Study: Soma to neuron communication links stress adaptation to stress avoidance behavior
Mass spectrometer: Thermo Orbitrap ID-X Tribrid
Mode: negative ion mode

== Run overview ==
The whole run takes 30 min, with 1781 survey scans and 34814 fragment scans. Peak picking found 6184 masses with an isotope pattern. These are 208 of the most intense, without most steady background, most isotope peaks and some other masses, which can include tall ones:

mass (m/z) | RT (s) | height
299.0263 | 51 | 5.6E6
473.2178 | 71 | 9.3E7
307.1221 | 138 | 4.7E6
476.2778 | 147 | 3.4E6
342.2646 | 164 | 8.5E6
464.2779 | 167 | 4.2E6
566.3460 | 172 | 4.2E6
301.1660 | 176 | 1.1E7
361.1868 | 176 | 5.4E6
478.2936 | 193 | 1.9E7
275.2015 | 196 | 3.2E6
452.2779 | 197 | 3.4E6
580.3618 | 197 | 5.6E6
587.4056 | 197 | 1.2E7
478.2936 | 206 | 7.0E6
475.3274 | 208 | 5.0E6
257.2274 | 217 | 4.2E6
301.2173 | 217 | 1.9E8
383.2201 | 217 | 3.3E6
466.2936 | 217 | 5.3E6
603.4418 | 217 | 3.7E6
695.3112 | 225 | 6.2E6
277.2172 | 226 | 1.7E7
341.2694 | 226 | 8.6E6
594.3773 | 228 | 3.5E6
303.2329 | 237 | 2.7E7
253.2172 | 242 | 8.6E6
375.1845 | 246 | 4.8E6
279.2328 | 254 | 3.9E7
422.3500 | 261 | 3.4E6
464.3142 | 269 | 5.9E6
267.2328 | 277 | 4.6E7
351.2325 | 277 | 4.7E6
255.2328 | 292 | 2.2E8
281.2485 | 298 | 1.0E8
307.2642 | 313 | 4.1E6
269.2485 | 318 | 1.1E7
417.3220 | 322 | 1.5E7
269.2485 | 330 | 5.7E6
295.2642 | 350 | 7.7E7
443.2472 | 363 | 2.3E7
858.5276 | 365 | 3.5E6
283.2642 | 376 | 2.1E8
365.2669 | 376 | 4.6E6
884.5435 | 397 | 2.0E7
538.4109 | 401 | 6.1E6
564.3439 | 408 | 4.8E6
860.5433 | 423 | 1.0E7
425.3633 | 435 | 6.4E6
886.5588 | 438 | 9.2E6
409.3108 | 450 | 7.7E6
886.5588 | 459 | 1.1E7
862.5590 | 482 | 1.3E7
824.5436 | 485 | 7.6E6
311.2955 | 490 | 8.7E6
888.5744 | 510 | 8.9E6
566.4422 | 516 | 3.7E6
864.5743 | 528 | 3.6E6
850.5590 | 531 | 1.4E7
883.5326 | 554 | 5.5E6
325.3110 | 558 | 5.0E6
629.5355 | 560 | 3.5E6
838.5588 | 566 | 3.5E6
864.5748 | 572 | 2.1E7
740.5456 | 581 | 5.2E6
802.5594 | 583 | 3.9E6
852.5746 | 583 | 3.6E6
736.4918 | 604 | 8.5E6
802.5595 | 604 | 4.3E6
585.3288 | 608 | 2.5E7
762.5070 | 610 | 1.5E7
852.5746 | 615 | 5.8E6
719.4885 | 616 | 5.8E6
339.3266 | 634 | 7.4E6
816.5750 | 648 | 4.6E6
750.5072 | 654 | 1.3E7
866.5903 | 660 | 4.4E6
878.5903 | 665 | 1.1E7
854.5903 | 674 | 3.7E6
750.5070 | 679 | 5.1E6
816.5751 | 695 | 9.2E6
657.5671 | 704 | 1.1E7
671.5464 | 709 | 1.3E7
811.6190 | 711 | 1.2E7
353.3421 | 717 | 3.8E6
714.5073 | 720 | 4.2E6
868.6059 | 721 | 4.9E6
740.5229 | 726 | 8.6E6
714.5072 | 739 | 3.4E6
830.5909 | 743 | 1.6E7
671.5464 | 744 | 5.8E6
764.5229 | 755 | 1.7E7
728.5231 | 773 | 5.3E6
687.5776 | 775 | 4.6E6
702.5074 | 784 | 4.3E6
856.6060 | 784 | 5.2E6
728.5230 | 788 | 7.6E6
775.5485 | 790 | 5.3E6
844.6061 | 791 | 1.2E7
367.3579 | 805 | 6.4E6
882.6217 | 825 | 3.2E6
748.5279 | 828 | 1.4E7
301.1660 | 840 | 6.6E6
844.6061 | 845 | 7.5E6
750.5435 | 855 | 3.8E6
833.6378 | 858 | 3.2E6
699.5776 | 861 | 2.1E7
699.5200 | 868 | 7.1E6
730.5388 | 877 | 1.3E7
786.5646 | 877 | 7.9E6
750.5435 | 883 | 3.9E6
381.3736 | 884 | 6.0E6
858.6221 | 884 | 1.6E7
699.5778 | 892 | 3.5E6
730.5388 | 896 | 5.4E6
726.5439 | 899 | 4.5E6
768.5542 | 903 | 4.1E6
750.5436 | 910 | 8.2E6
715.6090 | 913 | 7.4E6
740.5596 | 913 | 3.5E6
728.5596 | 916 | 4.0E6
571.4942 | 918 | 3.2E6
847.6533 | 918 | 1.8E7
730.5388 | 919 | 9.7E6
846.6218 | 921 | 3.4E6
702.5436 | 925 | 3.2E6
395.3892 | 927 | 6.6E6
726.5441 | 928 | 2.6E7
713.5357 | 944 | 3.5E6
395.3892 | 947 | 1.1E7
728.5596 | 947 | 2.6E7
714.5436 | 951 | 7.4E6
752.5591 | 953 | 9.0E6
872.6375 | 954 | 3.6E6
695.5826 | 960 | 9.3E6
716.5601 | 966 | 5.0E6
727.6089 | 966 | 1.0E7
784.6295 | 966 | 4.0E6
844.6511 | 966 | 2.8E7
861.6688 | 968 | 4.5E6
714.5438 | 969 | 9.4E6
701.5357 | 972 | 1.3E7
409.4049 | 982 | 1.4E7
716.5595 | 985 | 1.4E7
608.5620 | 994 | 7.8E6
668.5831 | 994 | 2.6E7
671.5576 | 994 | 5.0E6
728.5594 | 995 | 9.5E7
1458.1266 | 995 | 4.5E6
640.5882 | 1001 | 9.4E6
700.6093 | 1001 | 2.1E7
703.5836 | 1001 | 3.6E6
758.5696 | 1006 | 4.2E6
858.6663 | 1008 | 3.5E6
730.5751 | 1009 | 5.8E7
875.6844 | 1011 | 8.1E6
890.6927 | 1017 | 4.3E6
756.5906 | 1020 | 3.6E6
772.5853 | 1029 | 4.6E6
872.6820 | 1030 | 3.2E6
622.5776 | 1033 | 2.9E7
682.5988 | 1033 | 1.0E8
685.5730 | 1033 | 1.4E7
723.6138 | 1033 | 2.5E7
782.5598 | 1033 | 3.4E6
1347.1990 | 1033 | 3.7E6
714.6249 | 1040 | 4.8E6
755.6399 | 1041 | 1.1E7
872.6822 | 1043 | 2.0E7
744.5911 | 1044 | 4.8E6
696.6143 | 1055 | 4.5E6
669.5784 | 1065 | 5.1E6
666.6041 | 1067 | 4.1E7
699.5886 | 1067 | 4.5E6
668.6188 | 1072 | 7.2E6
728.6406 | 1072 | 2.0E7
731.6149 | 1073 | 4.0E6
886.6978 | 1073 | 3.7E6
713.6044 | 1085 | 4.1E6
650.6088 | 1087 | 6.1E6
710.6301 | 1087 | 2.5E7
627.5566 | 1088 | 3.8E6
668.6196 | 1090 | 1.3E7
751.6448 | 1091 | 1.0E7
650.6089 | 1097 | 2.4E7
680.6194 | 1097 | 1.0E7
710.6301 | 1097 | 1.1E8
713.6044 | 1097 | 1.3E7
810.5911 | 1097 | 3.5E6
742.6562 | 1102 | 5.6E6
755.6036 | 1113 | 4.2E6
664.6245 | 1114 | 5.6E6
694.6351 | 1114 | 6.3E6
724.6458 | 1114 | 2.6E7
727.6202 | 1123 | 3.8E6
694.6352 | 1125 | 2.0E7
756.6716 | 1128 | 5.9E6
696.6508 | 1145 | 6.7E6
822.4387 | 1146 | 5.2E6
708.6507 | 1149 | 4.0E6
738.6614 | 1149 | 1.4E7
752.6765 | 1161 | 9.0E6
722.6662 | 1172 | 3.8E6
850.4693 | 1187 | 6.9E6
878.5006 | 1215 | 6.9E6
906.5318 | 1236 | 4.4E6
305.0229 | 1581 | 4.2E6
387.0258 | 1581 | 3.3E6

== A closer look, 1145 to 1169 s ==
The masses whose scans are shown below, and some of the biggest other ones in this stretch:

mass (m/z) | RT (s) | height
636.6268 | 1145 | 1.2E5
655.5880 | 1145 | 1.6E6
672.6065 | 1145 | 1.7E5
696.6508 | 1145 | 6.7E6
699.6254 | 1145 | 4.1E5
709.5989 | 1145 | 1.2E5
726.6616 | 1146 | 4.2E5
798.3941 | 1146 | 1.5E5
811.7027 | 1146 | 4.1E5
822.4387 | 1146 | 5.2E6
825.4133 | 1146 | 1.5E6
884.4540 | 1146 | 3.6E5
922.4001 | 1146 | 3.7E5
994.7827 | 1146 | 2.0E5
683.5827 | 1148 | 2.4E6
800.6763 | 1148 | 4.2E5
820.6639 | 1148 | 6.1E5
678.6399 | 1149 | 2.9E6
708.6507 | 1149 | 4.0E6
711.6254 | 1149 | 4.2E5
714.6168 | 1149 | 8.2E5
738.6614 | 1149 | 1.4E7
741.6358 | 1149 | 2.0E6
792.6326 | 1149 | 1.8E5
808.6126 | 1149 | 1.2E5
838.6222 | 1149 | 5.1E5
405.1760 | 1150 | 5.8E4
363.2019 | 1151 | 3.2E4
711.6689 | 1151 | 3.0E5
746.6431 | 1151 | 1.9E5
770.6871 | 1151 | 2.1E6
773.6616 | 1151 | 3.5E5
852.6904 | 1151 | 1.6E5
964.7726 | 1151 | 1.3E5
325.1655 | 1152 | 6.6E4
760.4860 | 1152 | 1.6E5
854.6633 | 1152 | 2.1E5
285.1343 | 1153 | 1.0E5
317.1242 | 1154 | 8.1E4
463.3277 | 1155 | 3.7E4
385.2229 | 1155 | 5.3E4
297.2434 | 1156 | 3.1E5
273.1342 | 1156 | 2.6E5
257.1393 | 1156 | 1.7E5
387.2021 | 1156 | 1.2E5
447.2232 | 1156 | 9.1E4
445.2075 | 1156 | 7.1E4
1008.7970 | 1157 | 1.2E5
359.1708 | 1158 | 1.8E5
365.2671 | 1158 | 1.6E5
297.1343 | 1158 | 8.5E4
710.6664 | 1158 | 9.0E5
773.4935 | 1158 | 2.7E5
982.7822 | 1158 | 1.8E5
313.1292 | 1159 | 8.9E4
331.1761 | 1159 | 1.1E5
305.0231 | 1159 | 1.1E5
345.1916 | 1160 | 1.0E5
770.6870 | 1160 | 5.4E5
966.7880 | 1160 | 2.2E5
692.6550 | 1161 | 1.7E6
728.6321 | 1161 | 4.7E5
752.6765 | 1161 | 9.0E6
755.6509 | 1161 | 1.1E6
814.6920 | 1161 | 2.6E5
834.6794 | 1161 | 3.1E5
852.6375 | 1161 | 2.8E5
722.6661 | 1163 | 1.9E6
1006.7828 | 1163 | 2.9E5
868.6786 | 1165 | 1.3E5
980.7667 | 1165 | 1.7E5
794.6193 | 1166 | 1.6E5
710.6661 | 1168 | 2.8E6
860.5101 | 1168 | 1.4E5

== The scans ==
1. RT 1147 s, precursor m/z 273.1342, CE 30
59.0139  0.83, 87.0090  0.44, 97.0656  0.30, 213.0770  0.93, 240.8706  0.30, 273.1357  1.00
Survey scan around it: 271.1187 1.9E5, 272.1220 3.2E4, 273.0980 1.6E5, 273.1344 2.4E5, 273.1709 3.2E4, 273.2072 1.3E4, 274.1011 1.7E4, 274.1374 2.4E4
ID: Ion formula probably C13H21O6-.
Assigned peaks: m/z 59.0139 C2H3O2-; m/z 87.0090 C3H3O3-; m/z 97.0656 C6H9O-; m/z 213.0770 C10H13O5-; m/z 273.1357 precursor

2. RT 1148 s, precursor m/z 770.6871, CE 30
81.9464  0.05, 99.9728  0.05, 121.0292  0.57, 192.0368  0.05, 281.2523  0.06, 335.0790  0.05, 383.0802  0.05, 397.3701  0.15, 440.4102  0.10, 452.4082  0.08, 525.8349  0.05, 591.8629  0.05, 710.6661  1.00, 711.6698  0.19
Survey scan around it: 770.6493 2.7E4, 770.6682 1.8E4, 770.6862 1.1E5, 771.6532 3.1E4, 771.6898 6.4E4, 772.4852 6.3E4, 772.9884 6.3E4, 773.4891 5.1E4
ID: C46H92NO7-; most likely C44H89NO5 as [M+CH3COO]-. No structure assigned. Class: Sphingolipids.
Assigned peaks: m/z 121.0292 C7H5O2-; m/z 440.4102 C27H54NO3-; m/z 710.6661 C44H88NO5-

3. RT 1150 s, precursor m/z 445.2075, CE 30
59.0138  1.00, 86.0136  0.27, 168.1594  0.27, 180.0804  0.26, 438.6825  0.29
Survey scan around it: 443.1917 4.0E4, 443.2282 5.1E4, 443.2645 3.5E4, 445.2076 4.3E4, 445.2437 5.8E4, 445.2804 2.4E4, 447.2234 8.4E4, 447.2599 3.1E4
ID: Ion formula probably C21H33O10-. This ion alone may not settle the call. The spectrum may be mixed.

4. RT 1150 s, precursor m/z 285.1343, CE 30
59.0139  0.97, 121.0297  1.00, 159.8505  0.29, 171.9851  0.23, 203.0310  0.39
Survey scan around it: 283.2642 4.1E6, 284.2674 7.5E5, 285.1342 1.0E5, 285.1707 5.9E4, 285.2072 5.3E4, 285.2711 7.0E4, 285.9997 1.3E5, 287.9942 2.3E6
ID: Ion formula probably C14H21O6-. The spectrum may be mixed.
Assigned peaks: m/z 59.0139 C2H3O2-; m/z 121.0297 C7H5O2-

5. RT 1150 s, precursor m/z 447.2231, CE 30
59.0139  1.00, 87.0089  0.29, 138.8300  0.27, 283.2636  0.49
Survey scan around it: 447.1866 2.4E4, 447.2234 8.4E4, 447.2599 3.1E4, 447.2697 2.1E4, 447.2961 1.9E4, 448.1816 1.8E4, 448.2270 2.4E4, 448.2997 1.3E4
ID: Ion formula probably C21H35O10-. The spectrum may be mixed.
Assigned peaks: m/z 59.0139 C2H3O2-; m/z 87.0089 C3H3O3-

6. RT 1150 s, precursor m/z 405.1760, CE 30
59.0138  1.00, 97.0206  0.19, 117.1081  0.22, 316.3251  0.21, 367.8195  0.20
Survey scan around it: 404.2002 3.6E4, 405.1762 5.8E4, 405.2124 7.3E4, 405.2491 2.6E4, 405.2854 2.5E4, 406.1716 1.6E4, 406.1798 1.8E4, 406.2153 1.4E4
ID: Ion formula probably C18H29O10-. This scan alone may not settle the call. The spectrum may be mixed.
Assigned peaks: m/z 59.0138 C2H3O2-

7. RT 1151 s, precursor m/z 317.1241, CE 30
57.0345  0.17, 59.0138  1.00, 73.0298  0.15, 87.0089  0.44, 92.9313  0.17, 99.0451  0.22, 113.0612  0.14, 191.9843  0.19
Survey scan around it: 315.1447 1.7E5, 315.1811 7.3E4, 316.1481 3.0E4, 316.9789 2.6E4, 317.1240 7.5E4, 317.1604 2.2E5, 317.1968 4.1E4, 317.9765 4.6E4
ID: Ion formula probably C14H21O8-. The spectrum may be mixed.
Assigned peaks: m/z 57.0345 C3H5O-; m/z 59.0138 C2H3O2-; m/z 73.0298 C3H5O2-; m/z 87.0089 C3H3O3-; m/z 99.0451 C5H7O2-; m/z 113.0612 C6H9O2-

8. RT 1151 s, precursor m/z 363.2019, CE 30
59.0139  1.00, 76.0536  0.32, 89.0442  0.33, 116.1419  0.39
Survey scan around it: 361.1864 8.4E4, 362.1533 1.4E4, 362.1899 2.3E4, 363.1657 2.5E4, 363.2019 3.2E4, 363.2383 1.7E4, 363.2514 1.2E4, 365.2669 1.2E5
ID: Ion formula probably C17H31O8-. The spectrum may be mixed.
Assigned peaks: m/z 59.0139 C2H3O2-

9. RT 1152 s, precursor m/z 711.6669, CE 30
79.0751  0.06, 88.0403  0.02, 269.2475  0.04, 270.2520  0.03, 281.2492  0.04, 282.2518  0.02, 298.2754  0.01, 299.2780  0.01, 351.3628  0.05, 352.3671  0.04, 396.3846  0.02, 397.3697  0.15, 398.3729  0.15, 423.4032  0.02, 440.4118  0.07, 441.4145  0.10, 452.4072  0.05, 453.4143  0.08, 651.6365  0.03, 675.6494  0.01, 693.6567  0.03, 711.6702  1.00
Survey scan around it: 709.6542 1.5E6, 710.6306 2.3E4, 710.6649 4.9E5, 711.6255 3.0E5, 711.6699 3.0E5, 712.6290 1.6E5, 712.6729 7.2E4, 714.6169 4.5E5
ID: Ion formula C44H88NO5-; adduct and structure open. The selected precursor is its M+1 isotope peak. The spectrum may be mixed.

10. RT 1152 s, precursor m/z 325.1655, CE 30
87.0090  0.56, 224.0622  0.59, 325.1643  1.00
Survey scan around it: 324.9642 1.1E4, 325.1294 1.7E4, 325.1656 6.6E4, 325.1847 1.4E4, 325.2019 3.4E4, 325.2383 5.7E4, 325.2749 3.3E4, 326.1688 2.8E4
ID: Ion formula probably C17H25O6-. This ion alone may not settle the call. The spectrum may be mixed.

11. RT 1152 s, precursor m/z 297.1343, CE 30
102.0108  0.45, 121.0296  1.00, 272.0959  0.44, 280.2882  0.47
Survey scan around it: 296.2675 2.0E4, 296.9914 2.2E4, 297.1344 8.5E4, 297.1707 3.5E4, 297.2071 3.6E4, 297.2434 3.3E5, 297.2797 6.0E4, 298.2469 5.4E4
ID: Ion formula C15H21O6-; adduct and structure open. This scan alone may not settle the call. The spectrum may be mixed.
Assigned peaks: m/z 121.0296 C7H5O2-

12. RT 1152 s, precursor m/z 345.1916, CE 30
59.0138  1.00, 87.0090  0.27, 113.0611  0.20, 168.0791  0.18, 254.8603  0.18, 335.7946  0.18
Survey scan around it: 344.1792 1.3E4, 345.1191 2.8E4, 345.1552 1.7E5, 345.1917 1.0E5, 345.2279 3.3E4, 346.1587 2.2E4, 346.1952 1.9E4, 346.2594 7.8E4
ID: Ion formula C17H29O7-; adduct and structure open.
Assigned peaks: m/z 59.0138 C2H3O2-; m/z 87.0090 C3H3O3-; m/z 113.0611 C6H9O2-; m/z 168.0791 C9H12O3-•

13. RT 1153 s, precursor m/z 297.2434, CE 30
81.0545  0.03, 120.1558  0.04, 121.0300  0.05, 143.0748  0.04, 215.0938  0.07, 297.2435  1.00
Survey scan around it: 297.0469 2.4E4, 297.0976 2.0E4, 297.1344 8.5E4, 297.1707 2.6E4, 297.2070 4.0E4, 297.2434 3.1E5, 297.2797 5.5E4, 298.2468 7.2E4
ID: Ion formula C18H33O3-; adduct and structure open. This scan alone may not settle the call.

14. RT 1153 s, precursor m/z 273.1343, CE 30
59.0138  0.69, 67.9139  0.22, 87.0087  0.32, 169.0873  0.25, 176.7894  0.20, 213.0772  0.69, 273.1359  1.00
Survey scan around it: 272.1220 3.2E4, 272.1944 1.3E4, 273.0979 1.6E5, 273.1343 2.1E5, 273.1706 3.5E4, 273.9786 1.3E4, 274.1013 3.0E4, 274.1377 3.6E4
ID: Ion formula C13H21O6-; adduct and structure open.
Assigned peaks: m/z 59.0138 C2H3O2-; m/z 87.0087 C3H3O3-; m/z 169.0873 C9H13O3-; m/z 213.0772 C10H13O5-; m/z 273.1359 precursor

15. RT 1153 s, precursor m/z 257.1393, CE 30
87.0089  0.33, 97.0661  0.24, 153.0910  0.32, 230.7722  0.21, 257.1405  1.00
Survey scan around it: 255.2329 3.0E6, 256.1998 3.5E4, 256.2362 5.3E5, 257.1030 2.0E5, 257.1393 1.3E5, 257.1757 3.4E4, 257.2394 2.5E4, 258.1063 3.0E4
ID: Ion formula probably C13H21O5-. The spectrum may be mixed.
Assigned peaks: m/z 87.0089 C3H3O3-; m/z 97.0661 C6H9O-; m/z 257.1405 precursor

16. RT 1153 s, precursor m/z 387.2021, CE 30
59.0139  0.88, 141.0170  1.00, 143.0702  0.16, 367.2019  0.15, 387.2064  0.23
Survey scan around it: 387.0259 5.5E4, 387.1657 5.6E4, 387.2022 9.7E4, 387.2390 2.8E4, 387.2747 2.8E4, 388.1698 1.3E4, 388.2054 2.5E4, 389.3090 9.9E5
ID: Ion formula probably C19H31O8-. This scan alone may not settle the call. The spectrum may be mixed.

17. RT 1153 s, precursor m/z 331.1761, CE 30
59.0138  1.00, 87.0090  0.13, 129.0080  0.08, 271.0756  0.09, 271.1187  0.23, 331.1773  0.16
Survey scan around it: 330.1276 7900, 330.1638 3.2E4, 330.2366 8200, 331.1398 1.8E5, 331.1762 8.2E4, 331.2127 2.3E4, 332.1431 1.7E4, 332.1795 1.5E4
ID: Ion formula C16H27O7-; adduct and structure open.
Assigned peaks: m/z 59.0138 C2H3O2-; m/z 87.0090 C3H3O3-; m/z 271.1187 C13H19O6-; m/z 331.1773 precursor

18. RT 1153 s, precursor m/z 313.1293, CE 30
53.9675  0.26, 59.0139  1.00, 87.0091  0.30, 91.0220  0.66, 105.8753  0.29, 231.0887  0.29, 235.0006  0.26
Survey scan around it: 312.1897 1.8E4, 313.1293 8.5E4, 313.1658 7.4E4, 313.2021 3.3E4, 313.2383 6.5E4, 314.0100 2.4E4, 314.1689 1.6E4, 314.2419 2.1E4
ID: Ion formula probably C15H21O7-. This ion alone may not settle the call. The spectrum may be mixed.

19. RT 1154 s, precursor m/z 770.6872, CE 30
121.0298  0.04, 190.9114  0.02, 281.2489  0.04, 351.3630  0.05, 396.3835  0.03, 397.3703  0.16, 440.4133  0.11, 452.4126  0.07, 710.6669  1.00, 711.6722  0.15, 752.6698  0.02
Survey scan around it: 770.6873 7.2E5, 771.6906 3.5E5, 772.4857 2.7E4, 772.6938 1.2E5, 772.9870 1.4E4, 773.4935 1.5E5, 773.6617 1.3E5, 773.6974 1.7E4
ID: C46H92NO7-; most likely C44H89NO5 as [M+CH3COO]-. No structure assigned. Class: Sphingolipids.
Assigned peaks: m/z 281.2489 C18H33O2-; m/z 351.3630 C24H47O-; m/z 397.3703 C28H47N-•; m/z 710.6669 C44H88NO5-

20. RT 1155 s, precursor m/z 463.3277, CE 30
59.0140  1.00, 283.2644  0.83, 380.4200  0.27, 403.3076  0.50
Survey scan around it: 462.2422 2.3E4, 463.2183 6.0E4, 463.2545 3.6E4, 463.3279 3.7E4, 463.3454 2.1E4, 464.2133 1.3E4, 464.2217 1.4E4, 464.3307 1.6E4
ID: Ion formula C24H47O8-; adduct and structure open. This ion alone may not settle the call.
Assigned peaks: m/z 59.0140 C2H3O2-; m/z 283.2644 C18H35O2-; m/z 403.3076 C22H43O6-

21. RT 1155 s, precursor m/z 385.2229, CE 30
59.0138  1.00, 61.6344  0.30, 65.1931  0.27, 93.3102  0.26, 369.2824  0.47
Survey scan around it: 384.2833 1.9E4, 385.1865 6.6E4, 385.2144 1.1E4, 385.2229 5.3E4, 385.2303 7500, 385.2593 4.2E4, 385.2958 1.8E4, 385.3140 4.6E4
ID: Ion formula C20H33O7-; adduct and structure open. This ion alone may not settle the call. The spectrum may be mixed.

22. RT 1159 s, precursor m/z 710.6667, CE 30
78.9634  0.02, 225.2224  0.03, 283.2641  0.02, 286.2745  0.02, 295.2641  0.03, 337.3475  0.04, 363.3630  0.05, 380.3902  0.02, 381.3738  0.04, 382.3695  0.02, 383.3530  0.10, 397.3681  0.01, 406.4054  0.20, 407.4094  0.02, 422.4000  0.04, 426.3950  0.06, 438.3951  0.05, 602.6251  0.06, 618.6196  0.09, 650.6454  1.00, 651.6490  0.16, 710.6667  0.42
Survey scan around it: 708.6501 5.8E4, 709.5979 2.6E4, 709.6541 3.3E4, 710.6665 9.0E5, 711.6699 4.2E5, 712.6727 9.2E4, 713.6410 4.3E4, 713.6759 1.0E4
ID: Ion formula C44H88NO5-; adduct and structure open. Class: Sphingolipids.
Assigned peaks: m/z 363.3630 C25H47O-; m/z 383.3530 C24H47O3-; m/z 406.4054 C27H52NO-; m/z 422.4000 C27H52NO2-; m/z 426.3950 C26H52NO3-; m/z 438.3951 C27H52NO3-; m/z 602.6251 C41H80NO-; m/z 618.6196 C41H80NO2-; m/z 650.6454 C42H84NO3-; m/z 710.6667 precursor

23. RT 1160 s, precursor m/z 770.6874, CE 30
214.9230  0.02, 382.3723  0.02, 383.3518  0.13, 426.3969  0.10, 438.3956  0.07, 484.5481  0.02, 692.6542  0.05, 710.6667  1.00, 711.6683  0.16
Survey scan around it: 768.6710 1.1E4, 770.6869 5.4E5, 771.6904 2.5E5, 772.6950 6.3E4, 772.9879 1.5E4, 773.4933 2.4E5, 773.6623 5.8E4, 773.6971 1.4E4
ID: Lipid Cer 44:0;O4 (C44H89NO5, [M+CH3COO]-); chains and positions are not fixed.
Assigned peaks: m/z 438.3956 C27H52NO3-; m/z 692.6542 C44H86NO4-; m/z 710.6667 C44H88NO5-

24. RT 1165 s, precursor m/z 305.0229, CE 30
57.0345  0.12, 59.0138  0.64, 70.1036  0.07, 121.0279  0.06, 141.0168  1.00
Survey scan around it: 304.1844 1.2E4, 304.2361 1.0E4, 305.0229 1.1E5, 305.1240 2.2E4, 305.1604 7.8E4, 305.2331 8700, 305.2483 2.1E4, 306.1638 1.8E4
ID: Reads as salt cluster ion (C8H12O8Na3-). The spectrum may be mixed.

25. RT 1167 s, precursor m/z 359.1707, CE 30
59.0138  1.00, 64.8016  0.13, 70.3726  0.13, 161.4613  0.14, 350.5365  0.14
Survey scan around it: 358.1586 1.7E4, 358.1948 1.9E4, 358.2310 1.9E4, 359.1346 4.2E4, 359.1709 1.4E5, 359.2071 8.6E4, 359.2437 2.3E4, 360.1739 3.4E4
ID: Ion formula C17H27O8-; adduct and structure open. This scan alone may not settle the call. The spectrum may be mixed.
Assigned peaks: m/z 59.0138 C2H3O2-

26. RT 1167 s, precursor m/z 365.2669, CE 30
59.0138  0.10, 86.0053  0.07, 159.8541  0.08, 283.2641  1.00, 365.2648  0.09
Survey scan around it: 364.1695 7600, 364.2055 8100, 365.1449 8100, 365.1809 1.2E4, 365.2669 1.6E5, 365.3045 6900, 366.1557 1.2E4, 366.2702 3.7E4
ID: Ion formula probably C20H38NaO4-. This ion alone may not settle the call.
Assigned peaks: m/z 59.0138 C2H3O2-; m/z 283.2641 C18H35O2-; m/z 365.2648 precursor

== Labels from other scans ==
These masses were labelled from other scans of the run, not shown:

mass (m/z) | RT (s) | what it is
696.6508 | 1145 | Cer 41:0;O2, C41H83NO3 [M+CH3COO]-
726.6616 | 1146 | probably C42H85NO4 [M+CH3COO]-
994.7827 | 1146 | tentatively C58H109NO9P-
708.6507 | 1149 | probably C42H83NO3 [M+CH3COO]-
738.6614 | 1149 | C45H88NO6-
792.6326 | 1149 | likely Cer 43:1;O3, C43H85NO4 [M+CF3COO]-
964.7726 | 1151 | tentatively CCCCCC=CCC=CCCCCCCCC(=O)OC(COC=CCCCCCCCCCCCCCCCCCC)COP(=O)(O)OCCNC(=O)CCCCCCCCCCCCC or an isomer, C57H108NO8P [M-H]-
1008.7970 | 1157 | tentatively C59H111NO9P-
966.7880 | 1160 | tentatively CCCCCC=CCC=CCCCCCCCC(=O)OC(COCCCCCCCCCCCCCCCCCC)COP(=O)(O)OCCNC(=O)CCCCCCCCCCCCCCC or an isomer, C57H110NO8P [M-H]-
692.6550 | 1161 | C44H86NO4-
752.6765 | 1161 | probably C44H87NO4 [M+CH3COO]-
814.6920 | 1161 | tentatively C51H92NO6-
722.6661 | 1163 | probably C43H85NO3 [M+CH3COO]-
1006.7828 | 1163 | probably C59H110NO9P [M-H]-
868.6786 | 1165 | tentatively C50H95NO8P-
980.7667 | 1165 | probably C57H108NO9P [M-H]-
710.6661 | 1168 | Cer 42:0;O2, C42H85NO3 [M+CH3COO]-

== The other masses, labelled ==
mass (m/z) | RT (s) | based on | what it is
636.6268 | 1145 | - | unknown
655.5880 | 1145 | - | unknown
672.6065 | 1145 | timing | probably [M+Cl]- of the molecule that gives 696.6508 (Cer 41:0;O2)
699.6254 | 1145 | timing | probably [M+NO3]- of the molecule that gives 696.6508 (Cer 41:0;O2)
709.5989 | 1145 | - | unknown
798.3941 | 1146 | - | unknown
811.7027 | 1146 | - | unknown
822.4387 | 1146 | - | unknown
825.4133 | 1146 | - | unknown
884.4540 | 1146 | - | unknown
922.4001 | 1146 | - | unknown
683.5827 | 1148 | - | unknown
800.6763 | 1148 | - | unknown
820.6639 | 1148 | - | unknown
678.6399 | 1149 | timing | probably [M-H]- of the molecule that gives 792.6326 (likely Cer 43:1;O3)
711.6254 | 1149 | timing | probably [M+NO3]- of the molecule that gives 708.6507 (C42H83NO3)
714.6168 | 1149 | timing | probably [M+Cl]- of the molecule that gives 792.6326 (likely Cer 43:1;O3)
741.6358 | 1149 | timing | probably [M+NO3]- of the molecule that gives 792.6326 (likely Cer 43:1;O3)
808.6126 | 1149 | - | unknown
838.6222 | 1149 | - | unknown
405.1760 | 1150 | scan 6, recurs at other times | tentatively C18H29O10- (the spectrum may be mixed) (perhaps background, or a peak's tail)
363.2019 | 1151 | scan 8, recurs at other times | tentatively C17H31O8- (the spectrum may be mixed) (perhaps background, or a peak's tail)
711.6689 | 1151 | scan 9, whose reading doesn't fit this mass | unknown
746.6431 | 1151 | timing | probably [M+Cl]- of the molecule that gives 770.6871 (C44H89NO5)
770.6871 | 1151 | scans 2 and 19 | probably C44H89NO5 [M+CH3COO]-
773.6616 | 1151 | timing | probably [M+NO3]- of the molecule that gives 770.6871 (C44H89NO5)
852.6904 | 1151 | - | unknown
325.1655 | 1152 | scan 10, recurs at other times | tentatively C17H25O6- (the spectrum may be mixed) (perhaps background, or a peak's tail)
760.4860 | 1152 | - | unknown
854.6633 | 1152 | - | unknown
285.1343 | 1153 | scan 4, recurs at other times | tentatively C14H21O6- (the spectrum may be mixed) (perhaps background, or a peak's tail)
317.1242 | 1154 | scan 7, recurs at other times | tentatively C14H21O8- (the spectrum may be mixed) (perhaps background, or a peak's tail)
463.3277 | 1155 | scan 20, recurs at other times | probably C24H47O8- (perhaps background, or a peak's tail)
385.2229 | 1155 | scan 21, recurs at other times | probably C20H33O7- (the spectrum may be mixed) (perhaps background, or a peak's tail)
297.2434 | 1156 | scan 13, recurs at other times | probably C18H33O3- (perhaps background, or a peak's tail)
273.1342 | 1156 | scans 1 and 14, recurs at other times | tentatively C13H21O6- (perhaps background, or a peak's tail)
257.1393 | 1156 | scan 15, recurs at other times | tentatively C13H21O5- (the spectrum may be mixed) (perhaps background, or a peak's tail)
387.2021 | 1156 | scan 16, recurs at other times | tentatively C19H31O8- (the spectrum may be mixed) (perhaps background, or a peak's tail)
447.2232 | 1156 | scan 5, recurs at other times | tentatively C21H35O10- (the spectrum may be mixed) (perhaps background, or a peak's tail)
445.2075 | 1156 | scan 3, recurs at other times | tentatively C21H33O10- (the spectrum may be mixed) (perhaps background, or a peak's tail)
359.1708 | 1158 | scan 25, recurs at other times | probably C17H27O8- (the spectrum may be mixed) (perhaps background, or a peak's tail)
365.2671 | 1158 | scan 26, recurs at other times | tentatively C20H38NaO4- (perhaps background, or a peak's tail)
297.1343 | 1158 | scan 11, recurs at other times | probably C15H21O6- (the spectrum may be mixed) (perhaps background, or a peak's tail)
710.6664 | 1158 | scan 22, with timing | probably [M-H]- of the molecule that gives 770.6870 (Cer 44:0;O4)
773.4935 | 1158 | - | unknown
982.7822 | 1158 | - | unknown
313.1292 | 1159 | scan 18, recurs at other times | tentatively C15H21O7- (the spectrum may be mixed) (perhaps background, or a peak's tail)
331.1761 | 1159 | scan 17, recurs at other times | C16H27O7- (perhaps background, or a peak's tail)
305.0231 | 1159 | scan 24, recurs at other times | probably a salt cluster ion (perhaps background, or a peak's tail)
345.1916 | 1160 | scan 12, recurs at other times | C17H29O7- (perhaps background, or a peak's tail)
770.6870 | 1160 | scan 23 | Cer 44:0;O4, C44H89NO5 [M+CH3COO]-
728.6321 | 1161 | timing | probably [M+Cl]- of the molecule that gives 692.6550 (C44H87NO4)
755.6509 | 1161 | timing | probably [M+NO3]- of the molecule that gives 692.6550 (C44H87NO4)
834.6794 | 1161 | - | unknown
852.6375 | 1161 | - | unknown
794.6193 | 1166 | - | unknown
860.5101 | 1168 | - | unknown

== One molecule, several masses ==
- At 1145 s, 3 masses probably come from one molecule, Cer 41:0;O2 (C41H83NO3): 696.6508 [M+CH3COO]-, 672.6065 [M+Cl]- and 699.6254 [M+NO3]-.
- At 1149 s, 4 masses probably come from one molecule, likely Cer 43:1;O3 (C43H85NO4): 792.6326 [M+CF3COO]-, 678.6399 [M-H]-, 714.6168 [M+Cl]- and 741.6358 [M+NO3]-.
- At 1149 s, 2 masses probably come from one molecule, C42H83NO3: 708.6507 [M+CH3COO]- and 711.6254 [M+NO3]-.
- At 1151 s, 3 masses probably come from one molecule, C44H89NO5: 770.6871 [M+CH3COO]-, 746.6431 [M+Cl]- and 773.6616 [M+NO3]-.
- At 1160 s, 2 masses probably come from one molecule, Cer 44:0;O4 (C44H89NO5): 770.6870 [M+CH3COO]- and 710.6664 [M-H]-.
- At 1161 s, 3 masses probably come from one molecule, C44H87NO4: 692.6550 [M-H]-, 728.6321 [M+Cl]- and 755.6509 [M+NO3]-.